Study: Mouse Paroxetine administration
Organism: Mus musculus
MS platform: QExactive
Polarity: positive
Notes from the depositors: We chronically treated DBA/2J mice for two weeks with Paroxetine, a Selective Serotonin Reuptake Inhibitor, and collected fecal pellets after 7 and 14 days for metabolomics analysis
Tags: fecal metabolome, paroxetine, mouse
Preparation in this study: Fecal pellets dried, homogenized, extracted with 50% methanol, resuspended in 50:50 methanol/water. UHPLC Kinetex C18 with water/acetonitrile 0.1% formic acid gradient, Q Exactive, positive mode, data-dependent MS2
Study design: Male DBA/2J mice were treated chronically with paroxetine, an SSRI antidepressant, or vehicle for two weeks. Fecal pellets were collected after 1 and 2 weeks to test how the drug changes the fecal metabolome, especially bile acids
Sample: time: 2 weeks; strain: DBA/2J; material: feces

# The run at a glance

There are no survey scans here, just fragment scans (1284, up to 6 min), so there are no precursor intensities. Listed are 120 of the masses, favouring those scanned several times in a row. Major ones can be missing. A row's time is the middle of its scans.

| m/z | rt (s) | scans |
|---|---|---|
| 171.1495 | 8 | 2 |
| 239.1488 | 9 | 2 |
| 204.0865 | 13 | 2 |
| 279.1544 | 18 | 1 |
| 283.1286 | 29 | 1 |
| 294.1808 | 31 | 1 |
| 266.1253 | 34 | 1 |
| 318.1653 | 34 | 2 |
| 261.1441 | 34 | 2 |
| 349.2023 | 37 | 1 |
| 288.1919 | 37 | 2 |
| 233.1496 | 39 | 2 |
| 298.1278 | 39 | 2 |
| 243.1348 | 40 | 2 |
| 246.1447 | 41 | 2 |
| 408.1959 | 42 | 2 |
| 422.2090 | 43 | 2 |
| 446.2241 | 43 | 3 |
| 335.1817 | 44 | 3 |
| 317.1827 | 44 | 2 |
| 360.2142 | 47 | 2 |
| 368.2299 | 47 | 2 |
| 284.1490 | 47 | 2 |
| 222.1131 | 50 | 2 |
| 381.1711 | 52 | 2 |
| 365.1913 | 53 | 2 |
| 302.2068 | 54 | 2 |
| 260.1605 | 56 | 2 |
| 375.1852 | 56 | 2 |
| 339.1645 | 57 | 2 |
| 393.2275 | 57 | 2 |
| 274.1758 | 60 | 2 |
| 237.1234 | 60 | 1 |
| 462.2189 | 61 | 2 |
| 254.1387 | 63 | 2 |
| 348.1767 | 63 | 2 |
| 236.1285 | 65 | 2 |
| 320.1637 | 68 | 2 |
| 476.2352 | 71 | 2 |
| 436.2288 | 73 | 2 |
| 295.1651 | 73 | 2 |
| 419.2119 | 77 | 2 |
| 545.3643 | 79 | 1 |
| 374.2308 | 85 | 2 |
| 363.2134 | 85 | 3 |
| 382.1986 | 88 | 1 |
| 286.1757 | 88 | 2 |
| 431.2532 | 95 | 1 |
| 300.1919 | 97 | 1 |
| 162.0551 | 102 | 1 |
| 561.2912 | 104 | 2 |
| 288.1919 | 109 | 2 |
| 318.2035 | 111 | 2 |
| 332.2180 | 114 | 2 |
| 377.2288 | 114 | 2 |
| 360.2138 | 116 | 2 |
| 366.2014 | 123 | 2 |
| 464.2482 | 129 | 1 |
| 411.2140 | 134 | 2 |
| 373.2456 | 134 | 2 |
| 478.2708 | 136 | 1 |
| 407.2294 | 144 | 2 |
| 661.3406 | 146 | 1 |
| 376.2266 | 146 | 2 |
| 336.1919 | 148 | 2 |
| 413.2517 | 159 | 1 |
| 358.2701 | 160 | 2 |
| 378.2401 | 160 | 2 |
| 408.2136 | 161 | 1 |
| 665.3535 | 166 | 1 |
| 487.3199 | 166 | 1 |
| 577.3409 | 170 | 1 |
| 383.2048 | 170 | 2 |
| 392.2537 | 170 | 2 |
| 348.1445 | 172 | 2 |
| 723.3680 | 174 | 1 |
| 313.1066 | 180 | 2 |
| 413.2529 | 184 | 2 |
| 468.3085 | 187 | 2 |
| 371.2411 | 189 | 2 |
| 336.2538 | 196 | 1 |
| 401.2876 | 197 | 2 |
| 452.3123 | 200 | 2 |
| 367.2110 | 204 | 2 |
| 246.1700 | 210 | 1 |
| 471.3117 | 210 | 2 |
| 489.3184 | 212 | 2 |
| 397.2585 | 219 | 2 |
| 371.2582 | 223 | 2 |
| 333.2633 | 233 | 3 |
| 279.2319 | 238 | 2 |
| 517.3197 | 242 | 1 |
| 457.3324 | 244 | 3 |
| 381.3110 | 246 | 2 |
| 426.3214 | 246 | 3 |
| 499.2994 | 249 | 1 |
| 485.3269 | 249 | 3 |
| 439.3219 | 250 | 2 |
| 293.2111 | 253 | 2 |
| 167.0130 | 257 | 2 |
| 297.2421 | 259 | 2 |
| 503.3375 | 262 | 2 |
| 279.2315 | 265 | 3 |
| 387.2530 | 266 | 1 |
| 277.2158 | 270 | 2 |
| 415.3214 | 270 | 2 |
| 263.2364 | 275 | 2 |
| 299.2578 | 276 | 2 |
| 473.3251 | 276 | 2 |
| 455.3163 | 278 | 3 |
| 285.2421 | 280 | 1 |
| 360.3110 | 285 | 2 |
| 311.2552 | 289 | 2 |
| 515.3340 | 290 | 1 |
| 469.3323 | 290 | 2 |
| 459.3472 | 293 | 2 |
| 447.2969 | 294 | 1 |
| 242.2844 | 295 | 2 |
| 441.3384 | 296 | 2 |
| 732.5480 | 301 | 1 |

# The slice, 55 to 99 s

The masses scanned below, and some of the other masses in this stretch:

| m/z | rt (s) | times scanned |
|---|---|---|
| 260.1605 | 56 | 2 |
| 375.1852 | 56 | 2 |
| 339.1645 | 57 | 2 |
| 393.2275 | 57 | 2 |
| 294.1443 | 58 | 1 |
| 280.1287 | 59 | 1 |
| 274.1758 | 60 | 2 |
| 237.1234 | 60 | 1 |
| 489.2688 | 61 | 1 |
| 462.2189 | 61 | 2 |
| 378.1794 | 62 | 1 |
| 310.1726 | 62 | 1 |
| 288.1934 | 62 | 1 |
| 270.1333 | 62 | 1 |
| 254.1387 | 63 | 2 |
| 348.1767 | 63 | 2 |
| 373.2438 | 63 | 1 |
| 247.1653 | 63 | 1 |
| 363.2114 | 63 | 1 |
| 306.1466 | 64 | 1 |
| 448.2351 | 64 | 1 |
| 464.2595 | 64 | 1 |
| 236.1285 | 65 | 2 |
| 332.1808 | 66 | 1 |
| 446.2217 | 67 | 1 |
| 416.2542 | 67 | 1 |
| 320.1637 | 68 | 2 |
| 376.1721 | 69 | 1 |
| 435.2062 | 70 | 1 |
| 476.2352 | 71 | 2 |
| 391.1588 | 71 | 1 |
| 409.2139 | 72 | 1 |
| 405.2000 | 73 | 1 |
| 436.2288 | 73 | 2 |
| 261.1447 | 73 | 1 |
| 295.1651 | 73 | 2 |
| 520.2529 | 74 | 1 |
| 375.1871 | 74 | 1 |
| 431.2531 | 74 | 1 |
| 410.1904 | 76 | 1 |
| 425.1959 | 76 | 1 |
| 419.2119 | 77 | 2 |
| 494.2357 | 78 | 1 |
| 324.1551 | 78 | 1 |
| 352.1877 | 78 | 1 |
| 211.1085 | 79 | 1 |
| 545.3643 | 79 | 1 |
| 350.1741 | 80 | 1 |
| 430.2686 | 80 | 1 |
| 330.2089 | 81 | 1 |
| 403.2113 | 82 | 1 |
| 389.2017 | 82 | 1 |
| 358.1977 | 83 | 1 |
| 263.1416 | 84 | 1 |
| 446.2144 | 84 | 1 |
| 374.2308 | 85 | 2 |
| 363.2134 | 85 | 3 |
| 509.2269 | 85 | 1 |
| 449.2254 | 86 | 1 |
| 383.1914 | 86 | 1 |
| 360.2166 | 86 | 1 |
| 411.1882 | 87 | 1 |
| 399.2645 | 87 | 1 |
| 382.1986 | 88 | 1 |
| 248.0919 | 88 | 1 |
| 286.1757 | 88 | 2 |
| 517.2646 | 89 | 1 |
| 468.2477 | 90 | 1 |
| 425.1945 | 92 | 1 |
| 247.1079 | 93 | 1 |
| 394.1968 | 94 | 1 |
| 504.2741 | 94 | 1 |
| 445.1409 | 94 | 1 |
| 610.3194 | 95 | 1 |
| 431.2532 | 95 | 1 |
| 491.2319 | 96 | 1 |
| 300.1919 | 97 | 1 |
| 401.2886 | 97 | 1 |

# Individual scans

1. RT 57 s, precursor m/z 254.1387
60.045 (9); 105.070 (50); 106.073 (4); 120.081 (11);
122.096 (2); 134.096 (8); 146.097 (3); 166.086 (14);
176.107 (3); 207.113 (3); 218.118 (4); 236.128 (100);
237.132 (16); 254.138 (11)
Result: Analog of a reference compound (OCC(O)C(O)C(O)CNCCc1ccccc1); mass difference -2.0157, -H2. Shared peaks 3, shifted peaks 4. Likely C13H19NO4, observed as [M+H]+. Suggests two fewer hydrogens (one more ring or double bond). The link is tentative.
Fragment ions: 254.138: C13H20NO4+ (precursor); 236.128: C13H18NO3+; 218.118: C13H16NO2+; 146.097: C10H12N+; 134.096: C9H12N+; 122.096: C8H12N+; 105.070: C8H9+

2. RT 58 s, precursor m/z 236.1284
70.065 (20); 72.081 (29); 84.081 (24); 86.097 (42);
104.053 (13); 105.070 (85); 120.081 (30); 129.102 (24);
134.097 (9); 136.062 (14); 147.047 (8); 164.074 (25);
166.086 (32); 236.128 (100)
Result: Elutes with scan 1, and together they fit one molecule, C13H19NO4, as [M+H]+ there and [M+H-H2O]+ here. Going by this scan only: [M+H]+ of C13H17NO3; a weak lead is Phe-C4:0, CCCC(=O)NC(Cc1ccccc1)C(=O)O or something close to it. (p = 0.54). Likely class: Carboxylic acids and derivatives.
Fragment ions: 236.128: C13H18NO3+ (precursor); 166.086: C9H12NO2+; 134.097: C9H12N+; 105.070: C8H9+; 86.097: C5H12N+; 84.081: C5H10N+; 72.081: C4H10N+; 70.065: C4H8N+
Ranked candidates for C13H17NO3 [M+H]+: Phe-C4:0, CCCC(=O)NC(Cc1ccccc1)C(=O)O: 0.23; 2-(2-methylpropanoylamino)-3-phenylpropanoic acid, CC(C)C(=O)NC(Cc1ccccc1)C(=O)O: 0.06; none of these: 0.71

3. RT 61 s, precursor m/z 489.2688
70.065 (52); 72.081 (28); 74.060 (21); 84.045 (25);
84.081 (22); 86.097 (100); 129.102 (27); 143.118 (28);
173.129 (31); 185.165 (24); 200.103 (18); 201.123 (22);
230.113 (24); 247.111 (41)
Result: Best ion formula, uncertain: C20H37N6O8+. A better scan would help confirm this. (p = 0.74).
Fragment ions: 230.113: C9H16N3O4+; 201.123: C9H17N2O3+; 200.103: C8H14N3O3+; 185.165: C10H21N2O+; 173.129: C8H17N2O2+; 143.118: C7H15N2O+; 86.097: C5H12N+; 84.081: C5H10N+; 84.045: C4H6NO+; 74.060: C3H8NO+; 72.081: C4H10N+; 70.065: C4H8N+

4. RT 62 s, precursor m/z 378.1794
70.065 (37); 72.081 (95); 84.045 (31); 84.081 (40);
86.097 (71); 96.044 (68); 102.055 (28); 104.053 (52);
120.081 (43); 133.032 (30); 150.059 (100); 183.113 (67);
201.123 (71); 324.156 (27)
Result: By mass alone: 102.055 C4H8NO2+, 86.097 C5H12N+, 84.081 C5H10N+, 84.045 C4H6NO+, 72.081 C4H10N+, 70.065 C4H8N+. Often a marker: 86.097 (leucine or isoleucine immonium), 84.081 (lysine or pipecolate immonium), 84.045 (glutamate or glutamine fragment); isomers are possible.

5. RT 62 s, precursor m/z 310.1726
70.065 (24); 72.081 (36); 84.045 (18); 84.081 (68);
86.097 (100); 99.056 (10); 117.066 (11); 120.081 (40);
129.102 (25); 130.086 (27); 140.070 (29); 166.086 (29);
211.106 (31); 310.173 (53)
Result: Best ion formula, uncertain: C13H25N3NaO4+. A better scan would help confirm this. (p = 0.69).
Fragment ions: 310.173: C13H25N3NaO4+ (precursor); 211.106: C8H16N2NaO3+; 166.086: C9H12NO2+; 140.070: C7H10NO2+; 130.086: C6H12NO2+; 117.066: C4H9N2O2+; 99.056: C4H7N2O+; 86.097: C5H12N+; 84.081: C5H10N+; 84.045: C4H6NO+; 72.081: C4H10N+; 70.065: C4H8N+

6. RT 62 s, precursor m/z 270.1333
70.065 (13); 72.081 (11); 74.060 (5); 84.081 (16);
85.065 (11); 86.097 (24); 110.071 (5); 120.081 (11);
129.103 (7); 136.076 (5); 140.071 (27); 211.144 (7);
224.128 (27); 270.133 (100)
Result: Likely formula C13H19NO5 ([M+H]+, ion C13H20NO5+). A better scan would help confirm this. (p = 0.84).
Fragment ions: 270.133: C13H20NO5+ (precursor); 224.128: C12H18NO3+; 140.071: C7H10NO2+; 136.076: C8H10NO+; 86.097: C5H12N+; 85.065: C5H9O+; 84.081: C5H10N+; 74.060: C3H8NO+; 72.081: C4H10N+; 70.065: C4H8N+

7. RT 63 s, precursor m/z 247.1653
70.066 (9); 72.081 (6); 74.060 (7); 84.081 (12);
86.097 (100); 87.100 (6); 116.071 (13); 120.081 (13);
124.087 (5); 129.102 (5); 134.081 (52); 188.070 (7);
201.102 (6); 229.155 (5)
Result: Likely formula C11H22N2O4 ([M+H]+, ion C11H23N2O4+). (p = 0.98). Likely class: Carboxylic acids and derivatives.
Fragment ions: 229.155: C11H21N2O3+; 134.081: C5H12NO3+; 116.071: C5H10NO2+; 86.097: C5H12N+; 84.081: C5H10N+; 74.060: C3H8NO+; 72.081: C4H10N+; 70.066: C4H8N+

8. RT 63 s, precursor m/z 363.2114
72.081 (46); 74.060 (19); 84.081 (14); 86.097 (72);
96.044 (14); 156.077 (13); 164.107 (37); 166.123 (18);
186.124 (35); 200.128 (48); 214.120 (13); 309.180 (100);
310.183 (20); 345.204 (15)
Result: Likely formula C16H30N2O7 ([M+H]+, ion C16H31N2O7+). (p = 0.95).
Fragment ions: 345.204: C16H29N2O6+; 309.180: C16H25N2O4+; 200.128: C10H18NO3+; 166.123: C10H16NO+; 164.107: C10H14NO+; 96.044: C5H6NO+; 86.097: C5H12N+; 84.081: C5H10N+; 74.060: C3H8NO+; 72.081: C4H10N+

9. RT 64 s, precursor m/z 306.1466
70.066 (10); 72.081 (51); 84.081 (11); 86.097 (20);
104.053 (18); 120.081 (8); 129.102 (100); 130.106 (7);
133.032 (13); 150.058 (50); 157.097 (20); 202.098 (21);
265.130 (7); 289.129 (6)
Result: Likely formula C12H23N3O4S ([M+H]+, ion C12H24N3O4S+). (p = 0.97). Likely class: Carboxylic acids and derivatives.
Fragment ions: 202.098: C11H12N3O+; 157.097: C7H13N2O2+; 150.058: C5H12NO2S+; 133.032: C5H9O2S+; 104.053: C4H10NS+; 86.097: C5H12N+; 84.081: C5H10N+; 72.081: C4H10N+; 70.066: C4H8N+
Ranked candidates for C12H23N3O4S [M+H]+: Val-Gly-Met, CSCCC(NC(=O)CNC(=O)C(N)C(C)C)C(=O)O: 0.23; Gly-Val-Met, CSCCC(NC(=O)C(NC(=O)CN)C(C)C)C(=O)O: 0.10; none of these: 0.67

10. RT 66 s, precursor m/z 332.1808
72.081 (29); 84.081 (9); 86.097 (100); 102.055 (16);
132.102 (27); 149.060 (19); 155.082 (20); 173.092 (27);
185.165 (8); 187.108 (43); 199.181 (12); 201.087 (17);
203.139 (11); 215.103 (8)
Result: Likely formula C14H25N3O6 ([M+H]+, ion C14H26N3O6+). (p = 0.91).
Fragment ions: 215.103: C9H15N2O4+; 203.139: C9H19N2O3+; 201.087: C8H13N2O4+; 199.181: C11H23N2O+; 187.108: C8H15N2O3+; 185.165: C10H21N2O+; 173.092: C7H13N2O3+; 155.082: C7H11N2O2+; 149.060: C9H9O2+; 132.102: C6H14NO2+; 102.055: C4H8NO2+; 86.097: C5H12N+; 84.081: C5H10N+; 72.081: C4H10N+

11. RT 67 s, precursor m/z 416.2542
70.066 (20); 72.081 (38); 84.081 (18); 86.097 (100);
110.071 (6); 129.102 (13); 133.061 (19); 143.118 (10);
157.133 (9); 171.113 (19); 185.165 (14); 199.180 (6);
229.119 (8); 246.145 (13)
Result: Likely formula C18H33N5O6 ([M+H]+, ion C18H34N5O6+). (p = 0.98).
Fragment ions: 246.145: C10H20N3O4+; 229.119: C10H17N2O4+; 199.180: C11H23N2O+; 185.165: C10H21N2O+; 171.113: C8H15N2O2+; 157.133: C8H17N2O+; 143.118: C7H15N2O+; 133.061: C4H9N2O3+; 110.071: C5H8N3+; 86.097: C5H12N+; 84.081: C5H10N+; 72.081: C4H10N+; 70.066: C4H8N+

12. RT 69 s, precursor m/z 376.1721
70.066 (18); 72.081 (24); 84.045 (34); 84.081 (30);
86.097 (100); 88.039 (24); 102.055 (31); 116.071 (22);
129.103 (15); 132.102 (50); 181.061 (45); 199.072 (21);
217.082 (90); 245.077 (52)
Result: Likely formula C15H25N3O8 ([M+H]+, ion C15H26N3O8+). (p = 0.96).
Fragment ions: 245.077: C9H13N2O6+; 217.082: C8H13N2O5+; 199.072: C8H11N2O4+; 181.061: C8H9N2O3+; 132.102: C6H14NO2+; 116.071: C5H10NO2+; 102.055: C4H8NO2+; 88.039: C3H6NO2+; 86.097: C5H12N+; 84.081: C5H10N+; 84.045: C4H6NO+; 72.081: C4H10N+; 70.066: C4H8N+
Ranked candidates for C15H25N3O8 [M+H]+: Glu-Asp-Ile, CCC(C)C(NC(=O)C(CC(=O)O)NC(=O)C(N)CCC(=O)O)C(=O)O: 0.06; Glu-Asp-Leu, CC(C)CC(NC(=O)C(CC(=O)O)NC(=O)C(N)CCC(=O)O)C(=O)O: 0.04; none of these: 0.90

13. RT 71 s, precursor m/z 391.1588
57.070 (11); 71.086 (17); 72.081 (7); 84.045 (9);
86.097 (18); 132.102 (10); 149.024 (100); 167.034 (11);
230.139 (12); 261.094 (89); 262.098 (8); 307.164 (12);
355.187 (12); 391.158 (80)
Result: By mass alone: 86.097 C5H12N+, 84.045 C4H6NO+, 72.081 C4H10N+, 71.086 C5H11+, 57.070 C4H9+. Often a marker: 86.097 (leucine or isoleucine immonium); isomers are possible.

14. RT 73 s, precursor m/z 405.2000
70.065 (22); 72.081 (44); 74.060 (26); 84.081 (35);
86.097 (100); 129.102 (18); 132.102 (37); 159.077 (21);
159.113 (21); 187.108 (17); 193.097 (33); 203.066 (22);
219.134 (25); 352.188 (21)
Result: Likely formula C16H28N4O8 ([M+H]+, ion C16H29N4O8+). (p = 0.94).
Fragment ions: 219.134: C9H19N2O4+; 203.066: C7H11N2O5+; 193.097: C10H13N2O2+; 187.108: C8H15N2O3+; 159.113: C7H15N2O2+; 159.077: C6H11N2O3+; 132.102: C6H14NO2+; 86.097: C5H12N+; 84.081: C5H10N+; 74.060: C3H8NO+; 72.081: C4H10N+; 70.065: C4H8N+

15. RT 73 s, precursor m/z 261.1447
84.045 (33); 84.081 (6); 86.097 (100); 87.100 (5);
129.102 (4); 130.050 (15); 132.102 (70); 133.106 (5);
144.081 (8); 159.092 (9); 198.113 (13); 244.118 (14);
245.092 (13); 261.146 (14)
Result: [M+H]+ of gamma-Glutamylleucine (C11H20N2O5); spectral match. CC(C)CC(N=C(O)CCC(N)C(=O)O)C(=O)O A positional isomer or stereoisomer could give the same spectrum.
Fragment ions: 261.146: C11H21N2O5+ (precursor); 244.118: C11H18NO5+; 198.113: C10H16NO3+; 132.102: C6H14NO2+; 130.050: C5H8NO3+; 86.097: C5H12N+; 84.045: C4H6NO+

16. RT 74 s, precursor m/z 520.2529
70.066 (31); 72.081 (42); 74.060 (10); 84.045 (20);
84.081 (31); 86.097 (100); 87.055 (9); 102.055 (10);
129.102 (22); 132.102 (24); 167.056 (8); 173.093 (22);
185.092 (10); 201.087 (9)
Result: By mass alone: 102.055 C4H8NO2+, 87.055 C3H7N2O+, 86.097 C5H12N+, 84.081 C5H10N+, 84.045 C4H6NO+, 74.060 C3H8NO+, 72.081 C4H10N+, 70.066 C4H8N+. Often a marker: 86.097 (leucine or isoleucine immonium), 84.081 (lysine or pipecolate immonium), 84.045 (glutamate or glutamine fragment); isomers are possible.

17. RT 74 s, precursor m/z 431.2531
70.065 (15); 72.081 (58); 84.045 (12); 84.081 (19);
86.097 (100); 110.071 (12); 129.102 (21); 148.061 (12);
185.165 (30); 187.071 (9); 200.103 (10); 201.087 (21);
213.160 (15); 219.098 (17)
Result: Likely formula C19H34N4O7 ([M+H]+, ion C19H35N4O7+). (p = 0.97).
Fragment ions: 219.098: C8H15N2O5+; 213.160: C11H21N2O2+; 201.087: C8H13N2O4+; 200.103: C8H14N3O3+; 187.071: C7H11N2O4+; 185.165: C10H21N2O+; 148.061: C5H10NO4+; 110.071: C5H8N3+; 86.097: C5H12N+; 84.081: C5H10N+; 84.045: C4H6NO+; 72.081: C4H10N+; 70.065: C4H8N+

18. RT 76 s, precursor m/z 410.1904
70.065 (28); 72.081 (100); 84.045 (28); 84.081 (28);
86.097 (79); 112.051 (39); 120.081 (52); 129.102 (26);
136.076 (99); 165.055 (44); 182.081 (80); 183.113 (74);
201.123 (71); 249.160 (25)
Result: Ion formula C19H28N3O7+; adduct and structure open. (p = 1.00). Likely class: Polypeptides.
Fragment ions: 249.160: C14H21N2O2+; 201.123: C9H17N2O3+; 183.113: C9H15N2O2+; 182.081: C9H12NO3+; 165.055: C9H9O3+; 136.076: C8H10NO+; 112.051: C4H6N3O+; 86.097: C5H12N+; 84.081: C5H10N+; 84.045: C4H6NO+; 72.081: C4H10N+; 70.065: C4H8N+

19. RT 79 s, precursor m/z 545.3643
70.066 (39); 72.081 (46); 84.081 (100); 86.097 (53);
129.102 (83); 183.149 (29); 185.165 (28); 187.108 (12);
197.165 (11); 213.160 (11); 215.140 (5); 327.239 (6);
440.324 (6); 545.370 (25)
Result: Likely formula C25H48N6O7 ([M+H]+, ion C25H49N6O7+). (p = 0.81).
Fragment ions: 545.370: C25H49N6O7+ (precursor); 440.324: C22H42N5O4+; 327.239: C16H31N4O3+; 215.140: C10H19N2O3+; 213.160: C11H21N2O2+; 197.165: C11H21N2O+; 187.108: C8H15N2O3+; 185.165: C10H21N2O+; 183.149: C10H19N2O+; 86.097: C5H12N+; 84.081: C5H10N+; 72.081: C4H10N+; 70.066: C4H8N+
Ranked candidates for C25H48N6O7 [M+H]+: CCC(C)C(NC(=O)C(NC(=O)C(NC(=O)C(N)CCCCN)C(C)C)C(C)C)C(=O)NC(CO)C(=O)O (in silico): 0.09; CC(C)CC(NC(=O)C(NC(=O)C(NC(=O)C(N)CCCCN)C(C)C)C(C)C)C(=O)NC(CO)C(=O)O (in silico): 0.03; none of these: 0.88

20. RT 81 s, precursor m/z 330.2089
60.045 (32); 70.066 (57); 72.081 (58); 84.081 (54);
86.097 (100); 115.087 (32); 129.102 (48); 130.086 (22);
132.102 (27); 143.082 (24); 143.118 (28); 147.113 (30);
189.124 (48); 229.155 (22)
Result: By mass alone: 115.087 C5H11N2O+, 86.097 C5H12N+, 84.081 C5H10N+, 72.081 C4H10N+, 70.066 C4H8N+, 60.045 C2H6NO+. Often a marker: 86.097 (leucine or isoleucine immonium), 84.081 (lysine or pipecolate immonium), 70.066 (proline immonium); isomers are possible. Ranked ion formulas (unconfirmed): C17H32NO3S+, score 0.09.

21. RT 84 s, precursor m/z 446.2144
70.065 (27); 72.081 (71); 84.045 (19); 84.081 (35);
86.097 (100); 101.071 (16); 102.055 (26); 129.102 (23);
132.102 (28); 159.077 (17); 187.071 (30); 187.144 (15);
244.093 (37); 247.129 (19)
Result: Best ion formula, uncertain: C19H32N3O9+. This ion alone may not settle the call. (p = 0.52).
Fragment ions: 247.129: C10H19N2O5+; 244.093: C9H14N3O5+; 187.144: C9H19N2O2+; 187.071: C7H11N2O4+; 159.077: C6H11N2O3+; 132.102: C6H14NO2+; 102.055: C4H8NO2+; 101.071: C4H9N2O+; 86.097: C5H12N+; 84.081: C5H10N+; 84.045: C4H6NO+; 72.081: C4H10N+; 70.065: C4H8N+

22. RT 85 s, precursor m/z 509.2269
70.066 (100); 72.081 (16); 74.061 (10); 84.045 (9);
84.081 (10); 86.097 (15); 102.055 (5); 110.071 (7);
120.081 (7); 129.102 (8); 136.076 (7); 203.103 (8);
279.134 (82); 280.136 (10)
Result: By mass alone: 102.055 C4H8NO2+, 86.097 C5H12N+, 84.081 C5H10N+, 84.045 C4H6NO+, 74.061 C3H8NO+, 72.081 C4H10N+, 70.066 C4H8N+. Often a marker: 86.097 (leucine or isoleucine immonium), 70.066 (proline immonium); isomers are possible.

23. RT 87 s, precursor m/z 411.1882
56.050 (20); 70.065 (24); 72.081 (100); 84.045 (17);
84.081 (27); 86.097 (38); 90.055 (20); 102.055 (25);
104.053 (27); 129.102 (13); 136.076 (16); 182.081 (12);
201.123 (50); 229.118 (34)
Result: By mass alone: 102.055 C4H8NO2+, 90.055 C3H8NO2+, 86.097 C5H12N+, 84.081 C5H10N+, 84.045 C4H6NO+, 72.081 C4H10N+, 70.065 C4H8N+, 56.050 C3H6N+. Often a marker: 86.097 (leucine or isoleucine immonium), 84.081 (lysine or pipecolate immonium), 84.045 (glutamate or glutamine fragment); isomers are possible. Ranked ion formulas (unconfirmed): C18H27N4O7+, score 0.08.

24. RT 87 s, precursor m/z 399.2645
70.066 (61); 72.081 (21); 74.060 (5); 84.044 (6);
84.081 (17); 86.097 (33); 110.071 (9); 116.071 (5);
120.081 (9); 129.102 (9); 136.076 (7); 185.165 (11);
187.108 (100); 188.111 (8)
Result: By mass alone: 116.071 C5H10NO2+, 86.097 C5H12N+, 84.081 C5H10N+, 84.044 C4H6NO+, 74.060 C3H8NO+, 72.081 C4H10N+, 70.066 C4H8N+. Often a marker: 86.097 (leucine or isoleucine immonium), 84.081 (lysine or pipecolate immonium), 70.066 (proline immonium); isomers are possible. Ranked ion formulas (unconfirmed): C24H35N2O3+, score 0.35.

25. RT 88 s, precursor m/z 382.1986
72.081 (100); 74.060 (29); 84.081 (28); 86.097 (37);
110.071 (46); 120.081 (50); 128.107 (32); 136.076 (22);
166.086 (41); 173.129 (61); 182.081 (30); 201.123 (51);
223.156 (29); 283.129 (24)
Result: Likely formula C18H27N3O6 ([M+H]+, ion C18H28N3O6+). (p = 0.97). Likely class: Polypeptides.
Fragment ions: 283.129: C13H19N2O5+; 223.156: C10H23O5+; 201.123: C9H17N2O3+; 182.081: C9H12NO3+; 173.129: C8H17N2O2+; 166.086: C9H12NO2+; 136.076: C8H10NO+; 128.107: C7H14NO+; 110.071: C5H8N3+; 86.097: C5H12N+; 84.081: C5H10N+; 74.060: C3H8NO+; 72.081: C4H10N+
Ranked candidates for C18H27N3O6 [M+H]+: Val-Thr-Tyr, CC(C)C(N)C(=O)NC(C(=O)NC(Cc1ccc(O)cc1)C(=O)O)C(C)O: 0.52; Thr-Val-Tyr, CC(C)C(NC(=O)C(N)C(C)O)C(=O)NC(Cc1ccc(O)cc1)C(=O)O: 0.03; none of these: 0.45

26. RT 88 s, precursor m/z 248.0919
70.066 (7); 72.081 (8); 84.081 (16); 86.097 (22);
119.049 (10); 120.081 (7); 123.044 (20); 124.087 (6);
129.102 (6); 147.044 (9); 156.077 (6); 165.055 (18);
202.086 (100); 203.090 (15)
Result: Likely formula C13H13NO4 ([M+H]+, ion C13H14NO4+). (p = 0.85).
Fragment ions: 202.086: C12H12NO2+; 165.055: C9H9O3+; 147.044: C9H7O2+; 123.044: C7H7O2+; 119.049: C8H7O+; 84.081: C5H10N+; 70.066: C4H8N+
Ranked candidates for C13H13NO4 [M+H]+: 2-(but-2-ynoylamino)-3-(4-hydroxyphenyl)propanoic acid, CC#CC(=O)NC(Cc1ccc(O)cc1)C(=O)O: 0.40; none of these: 0.60

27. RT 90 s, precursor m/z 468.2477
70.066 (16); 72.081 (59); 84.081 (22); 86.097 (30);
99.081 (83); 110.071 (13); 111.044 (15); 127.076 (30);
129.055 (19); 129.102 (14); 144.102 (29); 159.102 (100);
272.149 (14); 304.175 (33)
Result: By mass alone: 86.097 C5H12N+, 84.081 C5H10N+, 72.081 C4H10N+, 70.066 C4H8N+. Often a marker: 86.097 (leucine or isoleucine immonium), 84.081 (lysine or pipecolate immonium), 70.066 (proline immonium); isomers are possible.

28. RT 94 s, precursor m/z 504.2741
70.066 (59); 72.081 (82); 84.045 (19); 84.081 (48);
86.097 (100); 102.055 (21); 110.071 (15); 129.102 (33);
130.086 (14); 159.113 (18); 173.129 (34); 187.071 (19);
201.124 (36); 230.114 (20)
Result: By mass alone: 102.055 C4H8NO2+, 86.097 C5H12N+, 84.081 C5H10N+, 84.045 C4H6NO+, 72.081 C4H10N+, 70.066 C4H8N+. Often a marker: 86.097 (leucine or isoleucine immonium), 84.081 (lysine or pipecolate immonium), 84.045 (glutamate or glutamine fragment); isomers are possible.

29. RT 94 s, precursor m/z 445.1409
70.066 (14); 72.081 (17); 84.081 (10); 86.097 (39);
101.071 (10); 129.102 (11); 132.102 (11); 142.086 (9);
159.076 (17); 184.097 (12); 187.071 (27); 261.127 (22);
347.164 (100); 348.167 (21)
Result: Best ion formula, uncertain: C15H30N2O9PS+. (p = 0.71).
Fragment ions: 347.164: C15H27N2O5S+; 184.097: C9H14NO3+; 159.076: C6H11N2O3+; 142.086: C7H12NO2+; 132.102: C6H14NO2+; 101.071: C4H9N2O+; 86.097: C5H12N+; 84.081: C5H10N+; 72.081: C4H10N+; 70.066: C4H8N+

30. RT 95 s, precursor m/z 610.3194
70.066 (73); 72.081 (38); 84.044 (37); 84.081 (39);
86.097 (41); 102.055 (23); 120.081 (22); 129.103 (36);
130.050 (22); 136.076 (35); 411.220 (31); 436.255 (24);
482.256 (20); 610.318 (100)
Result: Likely formula C25H45N7O9 ([M+Na]+, ion C25H45N7NaO9+). This ion alone may not settle the call. (p = 0.70).
Fragment ions: 610.318: C25H45N7NaO9+ (precursor); 136.076: C8H10NO+; 130.050: C5H8NO3+; 102.055: C4H8NO2+; 86.097: C5H12N+; 84.081: C5H10N+; 84.044: C4H6NO+; 72.081: C4H10N+; 70.066: C4H8N+

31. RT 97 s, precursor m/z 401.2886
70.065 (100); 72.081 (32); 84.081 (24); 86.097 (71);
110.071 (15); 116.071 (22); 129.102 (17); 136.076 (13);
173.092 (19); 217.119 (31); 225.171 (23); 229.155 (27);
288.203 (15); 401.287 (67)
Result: Likely formula C18H36N6O4 ([M+H]+, ion C18H37N6O4+). (p = 0.95).
Fragment ions: 401.287: C18H37N6O4+ (precursor); 288.203: C12H26N5O3+; 229.155: C11H21N2O3+; 225.171: C11H21N4O+; 173.092: C7H13N2O3+; 136.076: C8H10NO+; 116.071: C5H10NO2+; 110.071: C5H8N3+; 86.097: C5H12N+; 84.081: C5H10N+; 72.081: C4H10N+; 70.065: C4H8N+
Ranked candidates for C18H36N6O4 [M+H]+: Arg-Ile-Ile, CCC(C)C(NC(=O)C(NC(=O)C(N)CCCN=C(N)N)C(C)CC)C(=O)O: 0.08; Arg-Ile-Leu, CCC(C)C(NC(=O)C(N)CCCN=C(N)N)C(=O)NC(CC(C)C)C(=O)O: 0.04; Arg-Leu-Ile, CCC(C)C(NC(=O)C(CC(C)C)NC(=O)C(N)CCCN=C(N)N)C(=O)O: 0.04; none of these: 0.84

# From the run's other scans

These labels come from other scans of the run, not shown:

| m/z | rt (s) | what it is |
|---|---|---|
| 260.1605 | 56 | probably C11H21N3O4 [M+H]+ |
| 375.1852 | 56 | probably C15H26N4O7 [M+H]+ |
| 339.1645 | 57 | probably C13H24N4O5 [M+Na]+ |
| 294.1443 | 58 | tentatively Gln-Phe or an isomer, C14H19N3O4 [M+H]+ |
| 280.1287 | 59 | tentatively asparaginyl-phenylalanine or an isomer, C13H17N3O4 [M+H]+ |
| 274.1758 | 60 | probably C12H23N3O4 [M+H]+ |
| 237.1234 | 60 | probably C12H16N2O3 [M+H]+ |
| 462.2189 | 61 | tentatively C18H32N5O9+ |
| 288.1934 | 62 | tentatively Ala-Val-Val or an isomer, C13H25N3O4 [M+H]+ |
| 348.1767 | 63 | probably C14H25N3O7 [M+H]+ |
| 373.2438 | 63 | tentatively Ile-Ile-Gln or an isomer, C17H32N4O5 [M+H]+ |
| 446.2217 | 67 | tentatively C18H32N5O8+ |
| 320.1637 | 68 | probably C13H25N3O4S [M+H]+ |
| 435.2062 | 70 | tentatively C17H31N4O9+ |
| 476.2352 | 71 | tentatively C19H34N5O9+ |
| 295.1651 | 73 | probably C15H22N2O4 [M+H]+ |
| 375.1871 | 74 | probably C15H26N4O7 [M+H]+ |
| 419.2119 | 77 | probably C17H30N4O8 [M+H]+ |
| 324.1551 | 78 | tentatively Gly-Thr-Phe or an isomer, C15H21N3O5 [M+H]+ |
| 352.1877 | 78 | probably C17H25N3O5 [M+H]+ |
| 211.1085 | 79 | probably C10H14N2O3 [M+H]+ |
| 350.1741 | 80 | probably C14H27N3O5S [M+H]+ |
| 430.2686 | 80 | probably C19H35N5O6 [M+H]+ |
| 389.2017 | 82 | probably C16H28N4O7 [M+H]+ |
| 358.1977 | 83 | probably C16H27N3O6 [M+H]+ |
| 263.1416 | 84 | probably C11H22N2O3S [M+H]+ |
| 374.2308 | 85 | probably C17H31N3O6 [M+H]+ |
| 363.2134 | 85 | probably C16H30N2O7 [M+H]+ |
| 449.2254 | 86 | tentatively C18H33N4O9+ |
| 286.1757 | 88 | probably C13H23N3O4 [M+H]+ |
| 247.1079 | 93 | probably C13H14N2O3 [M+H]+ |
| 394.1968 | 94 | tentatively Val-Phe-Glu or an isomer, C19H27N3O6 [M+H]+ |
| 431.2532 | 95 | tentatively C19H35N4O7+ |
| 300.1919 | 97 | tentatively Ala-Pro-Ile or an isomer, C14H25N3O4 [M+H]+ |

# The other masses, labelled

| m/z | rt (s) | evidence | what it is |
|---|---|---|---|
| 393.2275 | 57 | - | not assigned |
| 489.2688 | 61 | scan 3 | tentatively C20H37N6O8+ |
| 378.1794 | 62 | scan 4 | not assigned |
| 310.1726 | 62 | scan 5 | tentatively C13H25N3NaO4+ |
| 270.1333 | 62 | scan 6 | probably C13H19NO5 [M+H]+ |
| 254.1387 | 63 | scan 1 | probably C13H19NO4 [M+H]+ |
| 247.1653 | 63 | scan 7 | probably C11H22N2O4 [M+H]+ |
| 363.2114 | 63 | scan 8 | probably C16H30N2O7 [M+H]+ |
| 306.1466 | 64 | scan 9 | probably C12H23N3O4S [M+H]+ |
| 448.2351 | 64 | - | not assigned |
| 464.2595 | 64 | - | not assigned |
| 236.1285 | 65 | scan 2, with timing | tentatively Phe-C4:0 or an isomer, C13H17NO3 [M+H]+, though it may just be [M+H-H2O]+ of the molecule that gives 254.1387 (C13H19NO4) |
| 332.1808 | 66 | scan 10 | probably C14H25N3O6 [M+H]+ |
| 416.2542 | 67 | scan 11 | probably C18H33N5O6 [M+H]+ |
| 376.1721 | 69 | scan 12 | probably C15H25N3O8 [M+H]+ |
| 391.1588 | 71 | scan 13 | not assigned |
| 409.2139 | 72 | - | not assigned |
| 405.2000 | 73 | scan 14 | probably C16H28N4O8 [M+H]+ |
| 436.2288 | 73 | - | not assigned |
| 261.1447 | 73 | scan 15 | putatively gamma-Glutamylleucine or an isomer, C11H20N2O5 [M+H]+ |
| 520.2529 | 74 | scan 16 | not assigned |
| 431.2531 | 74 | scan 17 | probably C19H34N4O7 [M+H]+ |
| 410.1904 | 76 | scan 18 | C19H28N3O7+ |
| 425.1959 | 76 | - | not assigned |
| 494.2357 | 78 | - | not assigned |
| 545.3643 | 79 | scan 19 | probably C25H48N6O7 [M+H]+ |
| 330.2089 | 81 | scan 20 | not assigned |
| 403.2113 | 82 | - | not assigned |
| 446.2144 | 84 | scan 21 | tentatively C19H32N3O9+ |
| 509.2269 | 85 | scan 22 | not assigned |
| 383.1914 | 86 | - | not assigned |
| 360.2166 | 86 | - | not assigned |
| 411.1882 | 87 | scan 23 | not assigned |
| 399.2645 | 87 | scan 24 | not assigned |
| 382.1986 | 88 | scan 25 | probably C18H27N3O6 [M+H]+ |
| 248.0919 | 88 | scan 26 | probably C13H13NO4 [M+H]+ |
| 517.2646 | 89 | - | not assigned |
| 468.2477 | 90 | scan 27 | not assigned |
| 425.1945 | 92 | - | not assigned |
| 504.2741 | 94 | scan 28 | not assigned |
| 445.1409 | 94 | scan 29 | tentatively C15H30N2O9PS+ |
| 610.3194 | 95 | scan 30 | probably C25H45N7O9 [M+Na]+ |
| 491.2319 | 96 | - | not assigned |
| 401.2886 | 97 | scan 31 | probably C18H36N6O4 [M+H]+ |